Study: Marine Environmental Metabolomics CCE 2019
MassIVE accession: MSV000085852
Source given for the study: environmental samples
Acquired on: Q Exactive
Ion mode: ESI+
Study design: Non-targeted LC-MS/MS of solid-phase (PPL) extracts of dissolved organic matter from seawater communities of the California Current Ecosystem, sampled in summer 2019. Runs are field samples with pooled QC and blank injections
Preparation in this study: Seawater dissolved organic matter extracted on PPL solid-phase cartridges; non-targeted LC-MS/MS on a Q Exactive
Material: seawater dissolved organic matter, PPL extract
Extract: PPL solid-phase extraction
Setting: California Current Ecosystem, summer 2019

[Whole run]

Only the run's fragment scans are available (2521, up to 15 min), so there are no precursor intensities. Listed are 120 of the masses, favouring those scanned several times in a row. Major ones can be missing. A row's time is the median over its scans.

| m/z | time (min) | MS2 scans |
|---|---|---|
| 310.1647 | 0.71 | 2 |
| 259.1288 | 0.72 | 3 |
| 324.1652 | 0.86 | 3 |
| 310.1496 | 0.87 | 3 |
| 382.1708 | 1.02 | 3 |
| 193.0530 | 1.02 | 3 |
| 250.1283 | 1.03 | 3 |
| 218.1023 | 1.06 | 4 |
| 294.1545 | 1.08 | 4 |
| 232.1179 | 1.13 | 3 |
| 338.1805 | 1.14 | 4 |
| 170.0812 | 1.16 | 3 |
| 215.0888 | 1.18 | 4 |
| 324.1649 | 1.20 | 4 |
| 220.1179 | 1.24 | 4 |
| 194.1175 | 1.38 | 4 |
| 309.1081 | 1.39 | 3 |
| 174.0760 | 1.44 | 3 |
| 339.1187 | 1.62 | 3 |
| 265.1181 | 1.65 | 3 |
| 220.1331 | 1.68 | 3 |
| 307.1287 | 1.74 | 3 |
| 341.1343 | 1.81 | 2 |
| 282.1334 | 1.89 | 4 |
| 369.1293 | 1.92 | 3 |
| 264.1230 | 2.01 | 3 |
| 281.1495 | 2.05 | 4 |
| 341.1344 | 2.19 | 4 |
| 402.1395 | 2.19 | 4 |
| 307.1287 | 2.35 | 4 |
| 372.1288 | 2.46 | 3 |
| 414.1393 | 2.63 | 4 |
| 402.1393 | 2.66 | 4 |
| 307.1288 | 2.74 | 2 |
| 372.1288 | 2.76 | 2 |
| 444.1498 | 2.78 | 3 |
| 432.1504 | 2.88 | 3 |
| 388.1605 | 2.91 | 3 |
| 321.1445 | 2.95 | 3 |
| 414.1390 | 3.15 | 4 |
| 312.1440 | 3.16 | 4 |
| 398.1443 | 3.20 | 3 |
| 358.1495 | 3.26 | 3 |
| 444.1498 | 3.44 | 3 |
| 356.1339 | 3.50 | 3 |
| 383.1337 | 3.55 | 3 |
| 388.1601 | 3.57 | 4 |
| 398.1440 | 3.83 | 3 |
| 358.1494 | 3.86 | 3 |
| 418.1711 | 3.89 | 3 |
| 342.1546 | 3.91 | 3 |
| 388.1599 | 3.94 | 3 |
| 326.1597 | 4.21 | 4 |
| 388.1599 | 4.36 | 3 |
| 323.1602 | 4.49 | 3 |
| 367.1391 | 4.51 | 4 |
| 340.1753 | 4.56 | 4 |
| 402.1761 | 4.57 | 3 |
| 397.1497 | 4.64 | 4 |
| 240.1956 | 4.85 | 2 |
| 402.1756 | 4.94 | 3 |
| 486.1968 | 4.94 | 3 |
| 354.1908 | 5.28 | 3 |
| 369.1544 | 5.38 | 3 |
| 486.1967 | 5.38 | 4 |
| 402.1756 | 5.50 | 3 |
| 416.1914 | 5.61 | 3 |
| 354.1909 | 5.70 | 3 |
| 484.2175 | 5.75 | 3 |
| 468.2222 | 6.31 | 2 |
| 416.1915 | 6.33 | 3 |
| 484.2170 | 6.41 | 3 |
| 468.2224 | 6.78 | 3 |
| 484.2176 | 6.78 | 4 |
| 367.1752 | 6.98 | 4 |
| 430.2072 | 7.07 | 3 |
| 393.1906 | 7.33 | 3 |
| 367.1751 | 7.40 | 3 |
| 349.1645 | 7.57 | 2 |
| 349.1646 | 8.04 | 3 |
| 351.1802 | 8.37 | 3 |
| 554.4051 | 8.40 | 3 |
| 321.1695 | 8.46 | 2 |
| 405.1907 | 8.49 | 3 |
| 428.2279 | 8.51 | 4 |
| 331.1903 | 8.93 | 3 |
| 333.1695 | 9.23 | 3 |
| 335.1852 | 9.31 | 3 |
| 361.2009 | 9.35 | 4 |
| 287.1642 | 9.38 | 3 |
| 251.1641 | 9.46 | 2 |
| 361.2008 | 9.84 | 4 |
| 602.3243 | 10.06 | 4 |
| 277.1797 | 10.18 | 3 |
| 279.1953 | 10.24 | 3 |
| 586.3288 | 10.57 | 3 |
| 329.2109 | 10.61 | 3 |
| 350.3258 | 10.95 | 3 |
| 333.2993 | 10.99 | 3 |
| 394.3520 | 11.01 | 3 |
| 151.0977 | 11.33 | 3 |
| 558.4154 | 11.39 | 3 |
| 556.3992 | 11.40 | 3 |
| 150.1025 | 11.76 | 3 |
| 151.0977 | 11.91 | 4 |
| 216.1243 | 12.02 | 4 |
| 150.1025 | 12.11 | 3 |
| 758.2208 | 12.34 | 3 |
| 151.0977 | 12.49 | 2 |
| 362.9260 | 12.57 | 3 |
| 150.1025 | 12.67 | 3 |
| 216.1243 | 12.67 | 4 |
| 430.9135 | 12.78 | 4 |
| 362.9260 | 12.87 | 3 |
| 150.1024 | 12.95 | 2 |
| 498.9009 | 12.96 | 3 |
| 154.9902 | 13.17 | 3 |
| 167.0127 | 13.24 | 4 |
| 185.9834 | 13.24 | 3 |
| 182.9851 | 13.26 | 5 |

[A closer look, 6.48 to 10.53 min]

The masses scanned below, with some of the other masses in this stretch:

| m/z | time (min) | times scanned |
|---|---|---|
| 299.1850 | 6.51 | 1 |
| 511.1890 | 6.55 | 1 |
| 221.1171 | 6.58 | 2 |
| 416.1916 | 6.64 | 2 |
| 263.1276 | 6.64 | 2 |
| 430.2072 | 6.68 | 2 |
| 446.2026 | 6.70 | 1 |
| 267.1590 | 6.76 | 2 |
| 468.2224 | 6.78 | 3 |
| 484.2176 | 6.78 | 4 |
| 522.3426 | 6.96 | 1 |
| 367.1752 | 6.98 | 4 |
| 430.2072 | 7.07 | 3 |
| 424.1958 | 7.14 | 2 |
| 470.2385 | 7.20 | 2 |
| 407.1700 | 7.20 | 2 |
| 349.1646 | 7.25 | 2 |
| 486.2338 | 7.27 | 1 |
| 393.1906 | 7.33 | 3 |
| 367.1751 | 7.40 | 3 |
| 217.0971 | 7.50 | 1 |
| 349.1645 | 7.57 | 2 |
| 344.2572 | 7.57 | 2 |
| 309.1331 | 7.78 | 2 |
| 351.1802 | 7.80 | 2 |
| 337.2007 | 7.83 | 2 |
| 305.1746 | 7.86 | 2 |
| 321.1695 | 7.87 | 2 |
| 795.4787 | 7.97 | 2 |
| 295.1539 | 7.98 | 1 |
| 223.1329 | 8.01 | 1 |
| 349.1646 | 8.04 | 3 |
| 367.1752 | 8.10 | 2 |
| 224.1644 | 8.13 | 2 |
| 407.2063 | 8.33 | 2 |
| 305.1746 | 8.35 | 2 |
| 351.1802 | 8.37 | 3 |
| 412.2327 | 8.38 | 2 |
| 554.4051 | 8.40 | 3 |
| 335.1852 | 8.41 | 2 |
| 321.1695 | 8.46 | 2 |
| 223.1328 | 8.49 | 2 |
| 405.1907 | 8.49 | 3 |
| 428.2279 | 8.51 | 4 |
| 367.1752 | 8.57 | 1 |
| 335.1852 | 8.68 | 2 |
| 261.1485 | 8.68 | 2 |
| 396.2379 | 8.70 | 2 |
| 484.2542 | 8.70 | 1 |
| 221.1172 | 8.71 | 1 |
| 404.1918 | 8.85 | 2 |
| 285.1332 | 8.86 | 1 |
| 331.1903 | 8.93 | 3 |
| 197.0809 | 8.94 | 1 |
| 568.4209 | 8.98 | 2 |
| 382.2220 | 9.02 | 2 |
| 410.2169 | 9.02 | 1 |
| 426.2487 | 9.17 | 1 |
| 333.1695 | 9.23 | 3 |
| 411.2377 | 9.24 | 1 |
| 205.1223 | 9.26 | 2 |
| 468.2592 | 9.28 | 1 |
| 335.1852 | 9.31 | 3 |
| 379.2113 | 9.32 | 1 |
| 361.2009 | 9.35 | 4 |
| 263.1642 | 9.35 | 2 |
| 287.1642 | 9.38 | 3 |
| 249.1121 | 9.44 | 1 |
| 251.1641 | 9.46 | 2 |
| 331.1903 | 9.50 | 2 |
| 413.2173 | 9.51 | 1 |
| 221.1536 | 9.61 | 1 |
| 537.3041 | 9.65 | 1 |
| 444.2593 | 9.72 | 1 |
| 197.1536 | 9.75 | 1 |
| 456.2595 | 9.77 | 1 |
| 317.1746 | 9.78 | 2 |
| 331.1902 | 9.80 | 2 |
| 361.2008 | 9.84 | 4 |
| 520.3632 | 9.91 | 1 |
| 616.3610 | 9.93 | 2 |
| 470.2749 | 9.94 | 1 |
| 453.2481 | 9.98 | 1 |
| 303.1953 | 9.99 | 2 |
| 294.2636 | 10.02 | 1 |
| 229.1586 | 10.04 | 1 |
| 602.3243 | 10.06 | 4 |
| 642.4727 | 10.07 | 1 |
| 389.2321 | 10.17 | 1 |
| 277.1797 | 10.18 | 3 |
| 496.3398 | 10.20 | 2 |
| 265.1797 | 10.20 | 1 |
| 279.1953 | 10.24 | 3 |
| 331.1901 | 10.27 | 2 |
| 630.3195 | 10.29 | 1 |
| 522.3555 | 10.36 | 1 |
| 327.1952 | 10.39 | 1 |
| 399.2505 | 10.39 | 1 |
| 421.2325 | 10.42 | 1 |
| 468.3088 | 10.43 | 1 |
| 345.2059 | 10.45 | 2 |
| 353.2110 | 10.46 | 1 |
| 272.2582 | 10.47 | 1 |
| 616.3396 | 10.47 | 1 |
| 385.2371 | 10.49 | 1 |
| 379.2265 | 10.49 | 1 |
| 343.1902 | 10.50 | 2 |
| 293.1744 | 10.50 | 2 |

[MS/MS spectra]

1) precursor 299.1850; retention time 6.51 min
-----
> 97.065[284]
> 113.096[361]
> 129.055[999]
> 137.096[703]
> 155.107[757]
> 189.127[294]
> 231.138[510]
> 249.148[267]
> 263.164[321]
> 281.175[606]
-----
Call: Ion formula C16H27O5+; adduct and structure open.
Peak formulas, by exact mass: 97.065 C6H9O+; 113.096 C7H13O+ (loss of C9H14O4); 129.055 C6H9O3+ (loss of C10H18O2); 137.096 C9H13O+ (loss of C7H14O4); 155.107 C9H15O2+ (loss of C7H12O3); 189.127 C13H17O+; 231.138 C15H19O2+; 249.148 C15H21O3+; 263.164 C16H23O3+ (loss of 2 H2O); 281.175 C16H25O4+ (loss of H2O)

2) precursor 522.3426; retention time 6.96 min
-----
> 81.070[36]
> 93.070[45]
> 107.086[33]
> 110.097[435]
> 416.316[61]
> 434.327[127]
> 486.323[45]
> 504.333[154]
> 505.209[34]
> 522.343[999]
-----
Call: Ion formula C29H48NO7+; adduct and structure open.
Peak formulas, by exact mass: 81.070 C6H9+; 93.070 C7H9+; 107.086 C8H11+; 110.097 C7H12N+; 416.316 C26H42NO3+ (loss of C3H6O4); 434.327 C26H44NO4+ (loss of C3H4O3); 486.323 C29H44NO5+ (loss of 2 H2O); 504.333 C29H46NO6+ (loss of H2O); 522.343 C29H48NO7+ precursor

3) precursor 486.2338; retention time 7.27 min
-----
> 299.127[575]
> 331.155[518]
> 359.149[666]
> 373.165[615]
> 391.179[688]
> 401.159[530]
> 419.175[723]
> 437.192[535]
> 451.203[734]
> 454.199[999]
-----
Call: C23H36NO10+; most likely C23H32O10 as [M+NH4]+. No structure assigned.

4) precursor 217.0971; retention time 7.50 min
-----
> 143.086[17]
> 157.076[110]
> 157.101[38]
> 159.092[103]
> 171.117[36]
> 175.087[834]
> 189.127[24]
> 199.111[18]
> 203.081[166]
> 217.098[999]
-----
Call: C12H13N2O2+; most likely C12H12N2O2 as [M+H]+. No structure assigned. Class: Diazanaphthalenes.
Peak formulas, by exact mass: 157.076 C10H9N2+ (loss of C2H4O2); 159.092 C10H11N2+ (loss of C2H2O2); 175.087 C10H11N2O+ (loss of C2H2O); 203.081 C11H11N2O2+ (loss of CH2); 217.098 C12H13N2O2+ precursor

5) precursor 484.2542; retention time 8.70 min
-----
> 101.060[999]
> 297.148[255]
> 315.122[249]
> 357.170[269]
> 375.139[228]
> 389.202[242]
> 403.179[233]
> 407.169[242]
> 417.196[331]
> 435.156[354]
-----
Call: C24H38NO9+; most likely C24H34O9 as [M+NH4]+. No structure assigned.
Peak formulas, by exact mass: 101.060 C5H9O2+; 357.170 C21H25O5+

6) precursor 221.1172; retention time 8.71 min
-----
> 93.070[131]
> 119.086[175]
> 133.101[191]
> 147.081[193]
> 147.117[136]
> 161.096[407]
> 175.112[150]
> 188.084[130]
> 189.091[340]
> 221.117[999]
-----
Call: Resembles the [M+H]+ spectrum of Methyl jasmonate (CCC=CCC1C(=O)CCC1CC(=O)OC, m/z 225.1485); the precursor differs by -H4. (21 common, 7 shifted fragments) That gives C13H16O3 ([M+H]+). The scaffold is a hypothesis.
Peak formulas, by exact mass: 93.070 C7H9+ (loss of C6H8O3); 119.086 C9H11+ (loss of C4H6O3); 147.081 C10H11O+ (loss of C3H6O2); 147.117 C11H15+ (loss of C2H2O3); 161.096 C11H13O+ (loss of C2H4O2); 175.112 C12H15O+ (loss of CH2O2); 189.091 C12H13O2+ (loss of CH4O); 221.117 C13H17O3+ precursor

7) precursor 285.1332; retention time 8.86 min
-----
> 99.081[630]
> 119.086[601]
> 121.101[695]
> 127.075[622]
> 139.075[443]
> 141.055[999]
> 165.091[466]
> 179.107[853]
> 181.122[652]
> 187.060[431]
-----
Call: C14H21O6+; most likely C14H20O6 as [M+H]+. No structure assigned.
Peak formulas, by exact mass: 99.081 C6H11O+ (loss of C8H10O5); 119.086 C9H11+ (loss of C5H10O6); 121.101 C9H13+ (loss of C5H8O6); 127.075 C7H11O2+ (loss of C7H10O4); 139.075 C8H11O2+ (loss of C6H10O4); 141.055 C7H9O3+ (loss of C7H12O3); 165.091 C10H13O2+ (loss of C4H8O4); 179.107 C11H15O2+ (loss of C3H6O4); 181.122 C11H17O2+ (loss of C3H4O4); 187.060 C8H11O5+ (loss of C6H10O)

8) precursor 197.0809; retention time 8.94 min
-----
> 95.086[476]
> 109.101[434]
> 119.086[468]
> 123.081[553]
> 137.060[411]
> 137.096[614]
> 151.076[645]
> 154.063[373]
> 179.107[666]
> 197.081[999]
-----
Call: Ion formula C10H13O4+; adduct and structure open.
Peak formulas, by exact mass: 95.086 C7H11+ (loss of C3H2O4); 109.101 C8H13+ (loss of C2O4); 119.086 C9H11+ (loss of CH2O4); 123.081 C8H11O+ (loss of C2H2O3); 137.060 C8H9O2+ (loss of C2H4O2); 151.076 C9H11O2+ (loss of CH2O2); 154.063 C8H10O3+•; 197.081 C10H13O4+ precursor

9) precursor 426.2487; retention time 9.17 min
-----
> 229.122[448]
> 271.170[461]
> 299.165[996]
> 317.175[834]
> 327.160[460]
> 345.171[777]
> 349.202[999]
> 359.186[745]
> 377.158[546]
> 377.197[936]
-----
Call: C22H36NO7+; most likely C22H32O7 as [M+NH4]+. No structure assigned.
Peak formulas, by exact mass: 229.122 C15H17O2+; 299.165 C19H23O3+; 317.175 C19H25O4+; 327.160 C20H23O4+; 345.171 C20H25O5+; 349.202 C20H29O5+ (loss of C2H7NO2); 359.186 C21H27O5+; 377.197 C21H29O6+

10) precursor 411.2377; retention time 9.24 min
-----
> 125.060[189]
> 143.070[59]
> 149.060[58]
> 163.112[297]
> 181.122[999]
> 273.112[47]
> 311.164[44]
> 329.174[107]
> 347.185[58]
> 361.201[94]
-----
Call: C22H35O7+; most likely C22H34O7 as [M+H]+. No structure assigned.
Peak formulas, by exact mass: 125.060 C7H9O2+; 143.070 C7H11O3+; 149.060 C9H9O2+; 163.112 C11H15O+; 181.122 C11H17O2+; 311.164 C20H23O3+; 329.174 C20H25O4+; 347.185 C20H27O5+; 361.201 C21H29O5+

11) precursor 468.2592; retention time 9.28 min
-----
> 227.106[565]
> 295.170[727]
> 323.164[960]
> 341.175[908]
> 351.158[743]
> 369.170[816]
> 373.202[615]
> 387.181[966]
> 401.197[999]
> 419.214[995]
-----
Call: C24H38NO8+; most likely C24H34O8 as [M+NH4]+. No structure assigned.
Peak formulas, by exact mass: 227.106 C15H15O2+; 323.164 C21H23O3+; 341.175 C21H25O4+; 351.158 C22H23O4+; 369.170 C22H25O5+; 373.202 C22H29O5+; 387.181 C22H27O6+; 401.197 C23H29O6+

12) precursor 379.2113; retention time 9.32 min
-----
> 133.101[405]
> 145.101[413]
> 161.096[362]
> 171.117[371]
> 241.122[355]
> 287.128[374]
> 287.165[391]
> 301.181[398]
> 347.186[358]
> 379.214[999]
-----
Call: Ion formula C21H31O6+; adduct and structure open.
Peak formulas, by exact mass: 161.096 C11H13O+; 171.117 C13H15+; 287.165 C18H23O3+ (loss of C3H8O3); 301.181 C19H25O3+ (loss of C2H6O3); 347.186 C20H27O5+ (loss of CH4O); 379.214 C21H31O6+ precursor

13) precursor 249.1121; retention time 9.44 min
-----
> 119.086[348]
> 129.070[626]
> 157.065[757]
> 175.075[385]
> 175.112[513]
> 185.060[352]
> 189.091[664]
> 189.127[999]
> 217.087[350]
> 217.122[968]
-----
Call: Ion formula C14H17O4+; adduct and structure open.
Peak formulas, by exact mass: 119.086 C9H11+ (loss of C5H6O4); 129.070 C10H9+ (loss of C4H8O4); 157.065 C11H9O+ (loss of C3H8O3); 175.075 C11H11O2+ (loss of C3H6O2); 175.112 C12H15O+ (loss of C2H2O3); 185.060 C12H9O2+; 189.091 C12H13O2+ (loss of C2H4O2); 217.087 C13H13O3+ (loss of CH4O)

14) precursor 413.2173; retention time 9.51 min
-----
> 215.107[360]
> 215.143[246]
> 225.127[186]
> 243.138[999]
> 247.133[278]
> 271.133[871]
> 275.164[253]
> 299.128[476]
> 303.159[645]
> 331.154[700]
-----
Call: Best ion formula, uncertain: C21H33O8+.
Peak formulas, by exact mass: 215.107 C14H15O2+; 215.143 C15H19O+ (loss of C6H14O7); 225.127 C16H17O+; 247.133 C15H19O3+ (loss of C6H14O5); 275.164 C17H23O3+ (loss of C4H10O5); 299.128 C18H19O4+; 303.159 C18H23O4+; 331.154 C19H23O5+

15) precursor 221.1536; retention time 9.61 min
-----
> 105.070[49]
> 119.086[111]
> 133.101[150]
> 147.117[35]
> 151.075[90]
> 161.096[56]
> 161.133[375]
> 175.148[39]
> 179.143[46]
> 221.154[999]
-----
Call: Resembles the [M+H-H2O]+ spectrum of Walleminone (C=C1CC(O)C(O)C(C)C(=O)CC2C1CC2(C)C, m/z 235.1693); the precursor differs by -CH2. 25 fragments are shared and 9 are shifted. That gives C14H21O2+. The link is tentative.
Peak formulas, by exact mass: 105.070 C8H9+ (loss of C6H12O2); 119.086 C9H11+ (loss of C5H10O2); 147.117 C11H15+ (loss of C3H6O2); 151.075 C9H11O2+ (loss of C5H10); 161.096 C11H13O+ (loss of C3H8O); 161.133 C12H17+ (loss of C2H4O2); 175.148 C13H19+ (loss of CH2O2); 221.154 C14H21O2+ precursor

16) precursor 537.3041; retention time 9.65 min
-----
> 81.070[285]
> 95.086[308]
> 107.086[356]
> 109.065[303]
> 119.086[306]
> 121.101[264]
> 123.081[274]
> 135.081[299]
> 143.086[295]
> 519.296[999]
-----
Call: Precursor loses H2O to 519.296. Tentative formulas, best first: C29H45O9+, score 0.83; C27H46NaO9+, score 0.11. If C29H45O9+: peaks explained: 519.296 C29H43O8+, 143.086 C11H11+, 135.081 C9H11O+, 123.081 C8H11O+, 121.101 C9H13+, 119.086 C9H11+, 109.065 C7H9O+, 107.086 C8H11+, 95.086 C7H11+, 81.070 C6H9+. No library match.

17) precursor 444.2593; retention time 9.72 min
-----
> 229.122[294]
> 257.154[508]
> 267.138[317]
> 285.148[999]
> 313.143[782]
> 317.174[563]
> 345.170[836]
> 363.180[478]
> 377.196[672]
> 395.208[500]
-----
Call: C22H38NO8+; most likely C22H34O8 as [M+NH4]+. No structure assigned.
Peak formulas, by exact mass: 229.122 C15H17O2+; 313.143 C19H21O4+; 317.174 C19H25O4+; 345.170 C20H25O5+; 363.180 C20H27O6+; 377.196 C21H29O6+; 395.208 C21H31O7+

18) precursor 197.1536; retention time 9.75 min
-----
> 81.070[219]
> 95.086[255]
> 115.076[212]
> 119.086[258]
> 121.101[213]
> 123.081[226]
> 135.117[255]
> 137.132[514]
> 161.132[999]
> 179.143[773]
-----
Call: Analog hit: 3-hydroxylauric acid | CCCCCCCCCC(O)CC(=O)O | [M+H-H2O]+ | delta -2.0157 | -H2. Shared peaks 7, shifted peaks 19. Ion formula C12H21O2+. The scaffold is a hypothesis.
Peak formulas, by exact mass: 81.070 C6H9+ (loss of C6H12O2); 95.086 C7H11+ (loss of C5H10O2); 115.076 C6H11O2+ (loss of C6H10); 119.086 C9H11+; 121.101 C9H13+ (loss of C3H8O2); 123.081 C8H11O+ (loss of C4H10O); 135.117 C10H15+ (loss of C2H6O2); 137.132 C10H17+ (loss of C2H4O2); 161.132 C12H17+ (loss of 2 H2O); 179.143 C12H19O+ (loss of H2O)

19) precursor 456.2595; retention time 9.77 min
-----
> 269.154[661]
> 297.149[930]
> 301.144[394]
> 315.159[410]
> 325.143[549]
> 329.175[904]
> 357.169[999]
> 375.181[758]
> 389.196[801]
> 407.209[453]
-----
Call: C23H38NO8+; most likely C23H34O8 as [M+NH4]+. No structure assigned.
Peak formulas, by exact mass: 325.143 C20H21O4+; 329.175 C20H25O4+; 357.169 C21H25O5+; 375.181 C21H27O6+; 389.196 C22H29O6+; 407.209 C22H31O7+

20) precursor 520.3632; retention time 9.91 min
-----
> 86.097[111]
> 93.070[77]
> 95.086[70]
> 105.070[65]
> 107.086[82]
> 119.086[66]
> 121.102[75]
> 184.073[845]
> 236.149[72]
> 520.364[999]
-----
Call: Formula only (level 4): ion C30H50NO6+; adduct uncertain.
Peak formulas, by exact mass: 86.097 C5H12N+; 93.070 C7H9+; 95.086 C7H11+; 105.070 C8H9+; 107.086 C8H11+; 119.086 C9H11+; 121.102 C9H13+; 236.149 C10H22NO5+; 520.364 C30H50NO6+ precursor

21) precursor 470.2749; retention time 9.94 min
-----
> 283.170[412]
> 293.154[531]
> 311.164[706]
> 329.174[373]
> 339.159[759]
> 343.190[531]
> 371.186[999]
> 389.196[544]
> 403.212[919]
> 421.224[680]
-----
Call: C24H40NO8+; most likely C24H36O8 as [M+NH4]+. No structure assigned.
Peak formulas, by exact mass: 339.159 C21H23O4+; 343.190 C21H27O4+; 371.186 C22H27O5+; 389.196 C22H29O6+; 403.212 C23H31O6+; 421.224 C23H33O7+

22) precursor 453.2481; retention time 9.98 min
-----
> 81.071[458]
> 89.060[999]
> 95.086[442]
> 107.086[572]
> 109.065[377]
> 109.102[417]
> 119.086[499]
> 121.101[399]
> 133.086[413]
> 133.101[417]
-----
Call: C24H37O8+; most likely C24H36O8 as [M+H]+. No structure assigned.
Ranked candidates for C24H36O8 [M+H]+: 43% CC(=O)OC(C)C(C)(O)C(=O)OC1CCC2(C)CC(=O)C(=C(C)C)CC2C1(C)OC(C)=O; 57% none of these
Peak formulas, by exact mass: 81.071 C6H9+; 89.060 C4H9O2+; 95.086 C7H11+; 107.086 C8H11+; 109.065 C7H9O+; 109.102 C8H13+; 119.086 C9H11+; 121.101 C9H13+

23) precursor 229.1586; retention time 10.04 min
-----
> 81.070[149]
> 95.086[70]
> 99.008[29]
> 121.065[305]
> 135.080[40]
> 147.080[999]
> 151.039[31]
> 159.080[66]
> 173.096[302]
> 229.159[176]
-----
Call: Ion formula C16H21O+; adduct and structure open.
Peak formulas, by exact mass: 81.070 C6H9+ (loss of C10H12O); 95.086 C7H11+ (loss of C9H10O); 121.065 C8H9O+ (loss of C8H12); 135.080 C9H11O+ (loss of C7H10); 147.080 C10H11O+ (loss of C6H10); 159.080 C11H11O+ (loss of C5H10); 229.159 C16H21O+ precursor

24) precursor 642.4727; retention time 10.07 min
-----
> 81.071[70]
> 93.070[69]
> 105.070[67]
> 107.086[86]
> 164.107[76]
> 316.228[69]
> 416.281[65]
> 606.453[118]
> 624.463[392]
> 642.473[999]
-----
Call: Ion formula C39H64NO6+; adduct and structure open.
Peak formulas, by exact mass: 81.071 C6H9+; 93.070 C7H9+; 105.070 C8H9+; 107.086 C8H11+; 164.107 C10H14NO+; 316.228 C20H30NO2+; 416.281 C25H38NO4+; 606.453 C39H60NO4+ (loss of 2 H2O); 624.463 C39H62NO5+ (loss of H2O); 642.473 C39H64NO6+ precursor

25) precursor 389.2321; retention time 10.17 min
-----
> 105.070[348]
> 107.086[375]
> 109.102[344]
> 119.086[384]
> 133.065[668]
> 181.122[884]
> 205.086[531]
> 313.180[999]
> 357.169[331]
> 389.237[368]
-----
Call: Ion formula C23H33O5+; adduct and structure open.
Peak formulas, by exact mass: 105.070 C8H9+; 107.086 C8H11+; 109.102 C8H13+; 119.086 C9H11+; 133.065 C9H9O+; 181.122 C11H17O2+; 205.086 C12H13O3+ (loss of C11H20O2); 313.180 C20H25O3+ (loss of C3H8O2); 389.237 C23H33O5+ precursor

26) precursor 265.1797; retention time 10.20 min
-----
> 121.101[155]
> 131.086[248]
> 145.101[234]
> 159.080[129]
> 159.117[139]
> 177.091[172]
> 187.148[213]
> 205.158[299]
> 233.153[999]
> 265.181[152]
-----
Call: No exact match. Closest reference: 9a-hydroxy-3,4a,5-trimethyl-5,6,7,8,8a,9-hexahydro-4H-benzo[f][1]benzofuran-2-one, CC1=C2CC3(C)C(C)CCCC3CC2(O)OC1=O ([M+H]+ 251.1642), shifted by +14.0157 (+CH2). 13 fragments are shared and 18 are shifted. Formula C16H24O3, [M+H]+. The link is tentative.
Peak formulas, by exact mass: 121.101 C9H13+ (loss of C7H12O3); 131.086 C10H11+ (loss of C6H14O3); 159.117 C12H15+ (loss of C4H10O3); 177.091 C11H13O2+ (loss of C5H12O); 187.148 C14H19+ (loss of C2H6O3); 205.158 C14H21O+ (loss of C2H4O2); 233.153 C15H21O2+ (loss of CH4O); 265.181 C16H25O3+ precursor

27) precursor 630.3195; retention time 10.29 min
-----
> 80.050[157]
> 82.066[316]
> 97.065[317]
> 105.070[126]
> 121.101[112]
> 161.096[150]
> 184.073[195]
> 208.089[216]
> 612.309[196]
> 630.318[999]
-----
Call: Tentative formulas, best first: C34H49NO8P+, score 0.52; C41H44NO5+, score 0.41. If right, neutral C34H48NO8P, [M+H]+. If C34H49NO8P+: fragments: 612.309 C34H47NO7P+, 184.073 C5H15NO4P+, 161.096 C11H13O+, 121.101 C9H13+, 105.070 C8H9+, 97.065 C6H9O+, 82.066 C5H8N+, 80.050 C5H6N+. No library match.

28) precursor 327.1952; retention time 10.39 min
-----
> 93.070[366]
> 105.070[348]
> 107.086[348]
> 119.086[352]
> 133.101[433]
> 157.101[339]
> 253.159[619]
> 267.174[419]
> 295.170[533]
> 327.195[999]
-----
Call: Ion formula C21H27O3+; adduct and structure open.
Peak formulas, by exact mass: 93.070 C7H9+; 105.070 C8H9+; 107.086 C8H11+; 119.086 C9H11+; 253.159 C18H21O+ (loss of C3H6O2); 267.174 C19H23O+ (loss of C2H4O2); 295.170 C20H23O2+ (loss of CH4O); 327.195 C21H27O3+ precursor

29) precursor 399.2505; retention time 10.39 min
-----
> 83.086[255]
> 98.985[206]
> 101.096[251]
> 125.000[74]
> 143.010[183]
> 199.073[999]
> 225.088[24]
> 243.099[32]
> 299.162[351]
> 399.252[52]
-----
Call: Tri(butoxyethyl)phosphate, C18H39O7P, [M+H]+, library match (level 2). SMILES CCCCOCCOP(=O)(OCCOCCCC)OCCOCCCC. Compound class: Organic phosphoric acids and derivatives.
Peak formulas, by exact mass: 83.086 C6H11+; 98.985 H4O4P+; 101.096 C6H13O+ from *CCOCCCC; 125.000 C2H6O4P+; 143.010 C2H8O5P+; 199.073 C6H16O5P+; 225.088 C8H18O5P+ (loss of C10H22O2); 243.099 C8H20O6P+ (loss of C10H20O); 299.162 C12H28O6P+ from *OP(=O)(OCCOCCCC)OCCOCCCC; 399.252 C18H40O7P+ precursor

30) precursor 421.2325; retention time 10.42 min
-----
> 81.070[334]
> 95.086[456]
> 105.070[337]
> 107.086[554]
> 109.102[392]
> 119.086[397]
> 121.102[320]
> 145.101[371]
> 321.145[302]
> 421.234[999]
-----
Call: Comes out with scan 29, and the two masses fit one molecule, C18H39O7P, as [M+H]+ there and [M+Na]+ here. The ion is then C18H39NaO7P+.
Ranked candidates for C18H39O7P [M+Na]+: 12% Tri(butoxyethyl)phosphate, CCCCOCCOP(=O)(OCCOCCCC)OCCOCCCC; 3% tris[2-(2-methylpropoxy)ethyl] phosphate, CC(C)COCCOP(=O)(OCCOCC(C)C)OCCOCC(C)C; 85% none of these
Peak formulas, by exact mass: 81.070 C6H9+; 95.086 C7H11+; 105.070 C8H9+; 107.086 C8H11+; 109.102 C8H13+; 119.086 C9H11+; 121.102 C9H13+; 321.145 C12H27NaO6P+ (loss of C6H12O); 421.234 C18H39NaO7P+ precursor

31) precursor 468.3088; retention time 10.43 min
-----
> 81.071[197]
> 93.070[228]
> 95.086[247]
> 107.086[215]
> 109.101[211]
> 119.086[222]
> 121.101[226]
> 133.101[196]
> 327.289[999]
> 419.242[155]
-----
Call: lysophosphatidylethanolamine; LPE 17:0; C22H46NO7P; [M+H]+.
Peak formulas, by exact mass: 81.071 C6H9+; 93.070 C7H9+; 95.086 C7H11+; 107.086 C8H11+; 109.101 C8H13+; 119.086 C9H11+; 121.101 C9H13+; 327.289 C20H39O3+ (loss of C2H8NO4P)

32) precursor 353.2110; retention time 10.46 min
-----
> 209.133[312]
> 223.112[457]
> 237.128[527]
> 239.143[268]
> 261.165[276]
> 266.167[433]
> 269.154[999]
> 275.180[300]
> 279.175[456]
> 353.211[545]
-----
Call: Ion formula C23H29O3+; adduct and structure open.
Peak formulas, by exact mass: 209.133 C16H17+ (loss of C7H12O3); 223.112 C16H15O+ (loss of C7H14O2); 237.128 C17H17O+ (loss of C6H12O2); 239.143 C17H19O+ (loss of C6H10O2); 266.167 C19H22O+•; 269.154 C18H21O2+ (loss of C5H8O); 275.180 C21H23+ (loss of C2H6O3); 279.175 C20H23O+ (loss of C3H6O2); 353.211 C23H29O3+ precursor

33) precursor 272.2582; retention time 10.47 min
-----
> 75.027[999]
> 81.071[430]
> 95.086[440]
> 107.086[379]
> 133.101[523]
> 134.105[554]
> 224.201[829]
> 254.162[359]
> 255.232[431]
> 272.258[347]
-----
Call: C16H34NO2+; most likely C16H33NO2 as [M+H]+. No structure assigned.

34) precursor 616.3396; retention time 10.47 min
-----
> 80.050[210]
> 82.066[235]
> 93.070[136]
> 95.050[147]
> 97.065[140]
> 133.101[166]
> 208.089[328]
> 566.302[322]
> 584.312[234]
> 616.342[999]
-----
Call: Small ions: 97.065 C6H9O+, 95.050 C6H7O+, 93.070 C7H9+, 82.066 C5H8N+, 80.050 C5H6N+. Formula: undetermined. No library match.

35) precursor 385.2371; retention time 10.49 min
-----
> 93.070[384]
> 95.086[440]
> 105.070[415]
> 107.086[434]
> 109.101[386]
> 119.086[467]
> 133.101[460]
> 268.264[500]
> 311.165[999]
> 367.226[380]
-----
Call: Ion formula C24H33O4+; adduct and structure open.
Peak formulas, by exact mass: 93.070 C7H9+; 95.086 C7H11+; 105.070 C8H9+; 107.086 C8H11+; 109.101 C8H13+; 119.086 C9H11+; 311.165 C20H23O3+ (loss of C4H10O)

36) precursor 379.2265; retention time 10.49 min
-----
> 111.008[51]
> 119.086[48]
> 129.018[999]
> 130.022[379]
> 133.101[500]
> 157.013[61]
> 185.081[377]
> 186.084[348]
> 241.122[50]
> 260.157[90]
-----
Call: Best ion formula, uncertain: C25H31O3+. Much of the strong signal is not assigned to this ion.

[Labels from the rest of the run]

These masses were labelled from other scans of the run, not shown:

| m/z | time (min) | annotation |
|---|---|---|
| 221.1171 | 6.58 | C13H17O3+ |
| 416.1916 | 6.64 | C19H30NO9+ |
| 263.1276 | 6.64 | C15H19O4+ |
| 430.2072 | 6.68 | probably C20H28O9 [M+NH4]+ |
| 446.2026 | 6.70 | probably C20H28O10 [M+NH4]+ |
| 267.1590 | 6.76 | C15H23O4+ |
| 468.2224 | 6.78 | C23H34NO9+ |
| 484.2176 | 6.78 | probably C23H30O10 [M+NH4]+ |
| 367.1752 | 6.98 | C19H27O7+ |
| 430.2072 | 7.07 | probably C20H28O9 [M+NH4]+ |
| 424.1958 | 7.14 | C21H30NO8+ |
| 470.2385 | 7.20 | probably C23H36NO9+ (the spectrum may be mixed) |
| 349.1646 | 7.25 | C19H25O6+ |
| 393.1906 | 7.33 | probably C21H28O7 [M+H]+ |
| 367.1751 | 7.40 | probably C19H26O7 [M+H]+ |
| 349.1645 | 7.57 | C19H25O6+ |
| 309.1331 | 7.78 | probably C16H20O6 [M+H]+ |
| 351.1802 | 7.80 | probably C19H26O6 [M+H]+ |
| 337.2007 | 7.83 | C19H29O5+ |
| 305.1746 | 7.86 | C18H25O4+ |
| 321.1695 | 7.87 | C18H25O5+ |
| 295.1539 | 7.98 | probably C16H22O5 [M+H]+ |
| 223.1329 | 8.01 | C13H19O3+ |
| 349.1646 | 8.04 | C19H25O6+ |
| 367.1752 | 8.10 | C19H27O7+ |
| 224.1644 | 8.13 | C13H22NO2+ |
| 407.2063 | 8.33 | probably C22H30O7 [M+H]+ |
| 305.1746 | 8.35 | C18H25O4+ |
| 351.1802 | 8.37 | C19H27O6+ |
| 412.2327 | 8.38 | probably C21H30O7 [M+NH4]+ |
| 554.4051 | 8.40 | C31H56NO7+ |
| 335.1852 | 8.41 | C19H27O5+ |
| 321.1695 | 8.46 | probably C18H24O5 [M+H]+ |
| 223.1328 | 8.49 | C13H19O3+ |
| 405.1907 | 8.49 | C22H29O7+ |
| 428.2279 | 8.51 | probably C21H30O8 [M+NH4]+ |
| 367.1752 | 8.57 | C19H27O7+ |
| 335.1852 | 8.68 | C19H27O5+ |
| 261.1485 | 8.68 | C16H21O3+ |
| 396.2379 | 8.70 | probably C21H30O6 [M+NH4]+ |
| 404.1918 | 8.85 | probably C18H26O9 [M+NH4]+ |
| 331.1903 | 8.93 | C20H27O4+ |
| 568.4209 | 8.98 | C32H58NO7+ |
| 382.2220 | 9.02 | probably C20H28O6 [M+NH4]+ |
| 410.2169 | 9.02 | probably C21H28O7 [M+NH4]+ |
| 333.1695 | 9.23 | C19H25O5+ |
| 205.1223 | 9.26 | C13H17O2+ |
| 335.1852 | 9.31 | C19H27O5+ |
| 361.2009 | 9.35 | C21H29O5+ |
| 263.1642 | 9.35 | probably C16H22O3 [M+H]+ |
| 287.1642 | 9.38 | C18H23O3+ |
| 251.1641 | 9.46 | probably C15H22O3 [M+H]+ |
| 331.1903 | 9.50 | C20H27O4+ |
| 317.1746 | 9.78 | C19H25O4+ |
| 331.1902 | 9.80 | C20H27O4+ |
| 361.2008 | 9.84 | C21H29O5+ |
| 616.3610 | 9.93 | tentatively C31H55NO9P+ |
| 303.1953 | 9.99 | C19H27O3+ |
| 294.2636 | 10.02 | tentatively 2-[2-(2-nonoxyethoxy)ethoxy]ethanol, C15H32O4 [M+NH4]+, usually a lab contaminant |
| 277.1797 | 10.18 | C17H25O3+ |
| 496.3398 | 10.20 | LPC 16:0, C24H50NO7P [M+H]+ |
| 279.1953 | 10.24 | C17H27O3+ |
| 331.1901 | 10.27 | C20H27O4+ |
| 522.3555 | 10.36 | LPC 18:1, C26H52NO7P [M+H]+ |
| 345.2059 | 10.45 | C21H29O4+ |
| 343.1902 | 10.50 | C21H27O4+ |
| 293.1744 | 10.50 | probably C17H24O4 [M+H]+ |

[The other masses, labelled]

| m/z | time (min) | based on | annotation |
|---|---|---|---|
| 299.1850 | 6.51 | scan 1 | C16H27O5+ |
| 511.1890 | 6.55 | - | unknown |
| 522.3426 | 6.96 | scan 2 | C29H48NO7+ |
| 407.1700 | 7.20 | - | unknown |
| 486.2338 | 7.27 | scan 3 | probably C23H32O10 [M+NH4]+ |
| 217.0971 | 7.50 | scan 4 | probably C12H12N2O2 [M+H]+ |
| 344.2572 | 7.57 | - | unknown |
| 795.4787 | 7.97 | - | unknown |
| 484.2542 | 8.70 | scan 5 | probably C24H34O9 [M+NH4]+ |
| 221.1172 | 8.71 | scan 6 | probably C13H16O3 [M+H]+ |
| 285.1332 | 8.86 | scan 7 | probably C14H20O6 [M+H]+ |
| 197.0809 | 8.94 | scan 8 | C10H13O4+ |
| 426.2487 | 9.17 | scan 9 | probably C22H32O7 [M+NH4]+ |
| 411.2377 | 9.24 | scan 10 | probably C22H34O7 [M+H]+ |
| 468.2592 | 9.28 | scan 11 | probably C24H34O8 [M+NH4]+ |
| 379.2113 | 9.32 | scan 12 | C21H31O6+ |
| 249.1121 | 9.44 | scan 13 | C14H17O4+ |
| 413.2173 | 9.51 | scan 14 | tentatively C21H33O8+ |
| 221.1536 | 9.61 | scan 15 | C14H21O2+ |
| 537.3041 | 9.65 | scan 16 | unknown |
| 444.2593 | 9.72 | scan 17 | probably C22H34O8 [M+NH4]+ |
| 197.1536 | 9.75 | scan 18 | C12H21O2+ |
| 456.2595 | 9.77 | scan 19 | probably C23H34O8 [M+NH4]+ |
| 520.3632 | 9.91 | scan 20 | C30H50NO6+ |
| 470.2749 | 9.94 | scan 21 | probably C24H36O8 [M+NH4]+ |
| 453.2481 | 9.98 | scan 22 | probably C24H36O8 [M+H]+ |
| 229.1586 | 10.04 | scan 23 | C16H21O+ |
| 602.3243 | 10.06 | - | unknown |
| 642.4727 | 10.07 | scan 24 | C39H64NO6+ |
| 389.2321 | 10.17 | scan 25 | C23H33O5+ |
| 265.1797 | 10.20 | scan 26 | probably C16H24O3 [M+H]+ |
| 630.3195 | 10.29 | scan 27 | unknown |
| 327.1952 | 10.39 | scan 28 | C21H27O3+ |
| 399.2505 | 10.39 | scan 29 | putatively Tri(butoxyethyl)phosphate, C18H39O7P [M+H]+, usually a lab contaminant |
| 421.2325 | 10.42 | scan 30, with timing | probably [M+Na]+ of the molecule that gives 399.2505 (putatively Tri(butoxyethyl)phosphate), usually a lab contaminant |
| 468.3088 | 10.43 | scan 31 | LPE 17:0, C22H46NO7P [M+H]+ |
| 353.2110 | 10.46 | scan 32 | C23H29O3+ |
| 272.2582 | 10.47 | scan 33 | probably C16H33NO2 [M+H]+ |
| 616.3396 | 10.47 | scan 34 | unknown |
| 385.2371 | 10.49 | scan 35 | C24H33O4+ |
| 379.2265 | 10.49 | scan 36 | tentatively C25H31O3+ (the spectrum may be mixed) |

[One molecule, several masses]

- At 10.39 min, 2 masses probably come from one molecule, putatively Tri(butoxyethyl)phosphate (C18H39O7P), usually a lab contaminant: 399.2505 [M+H]+ and 421.2325 [M+Na]+.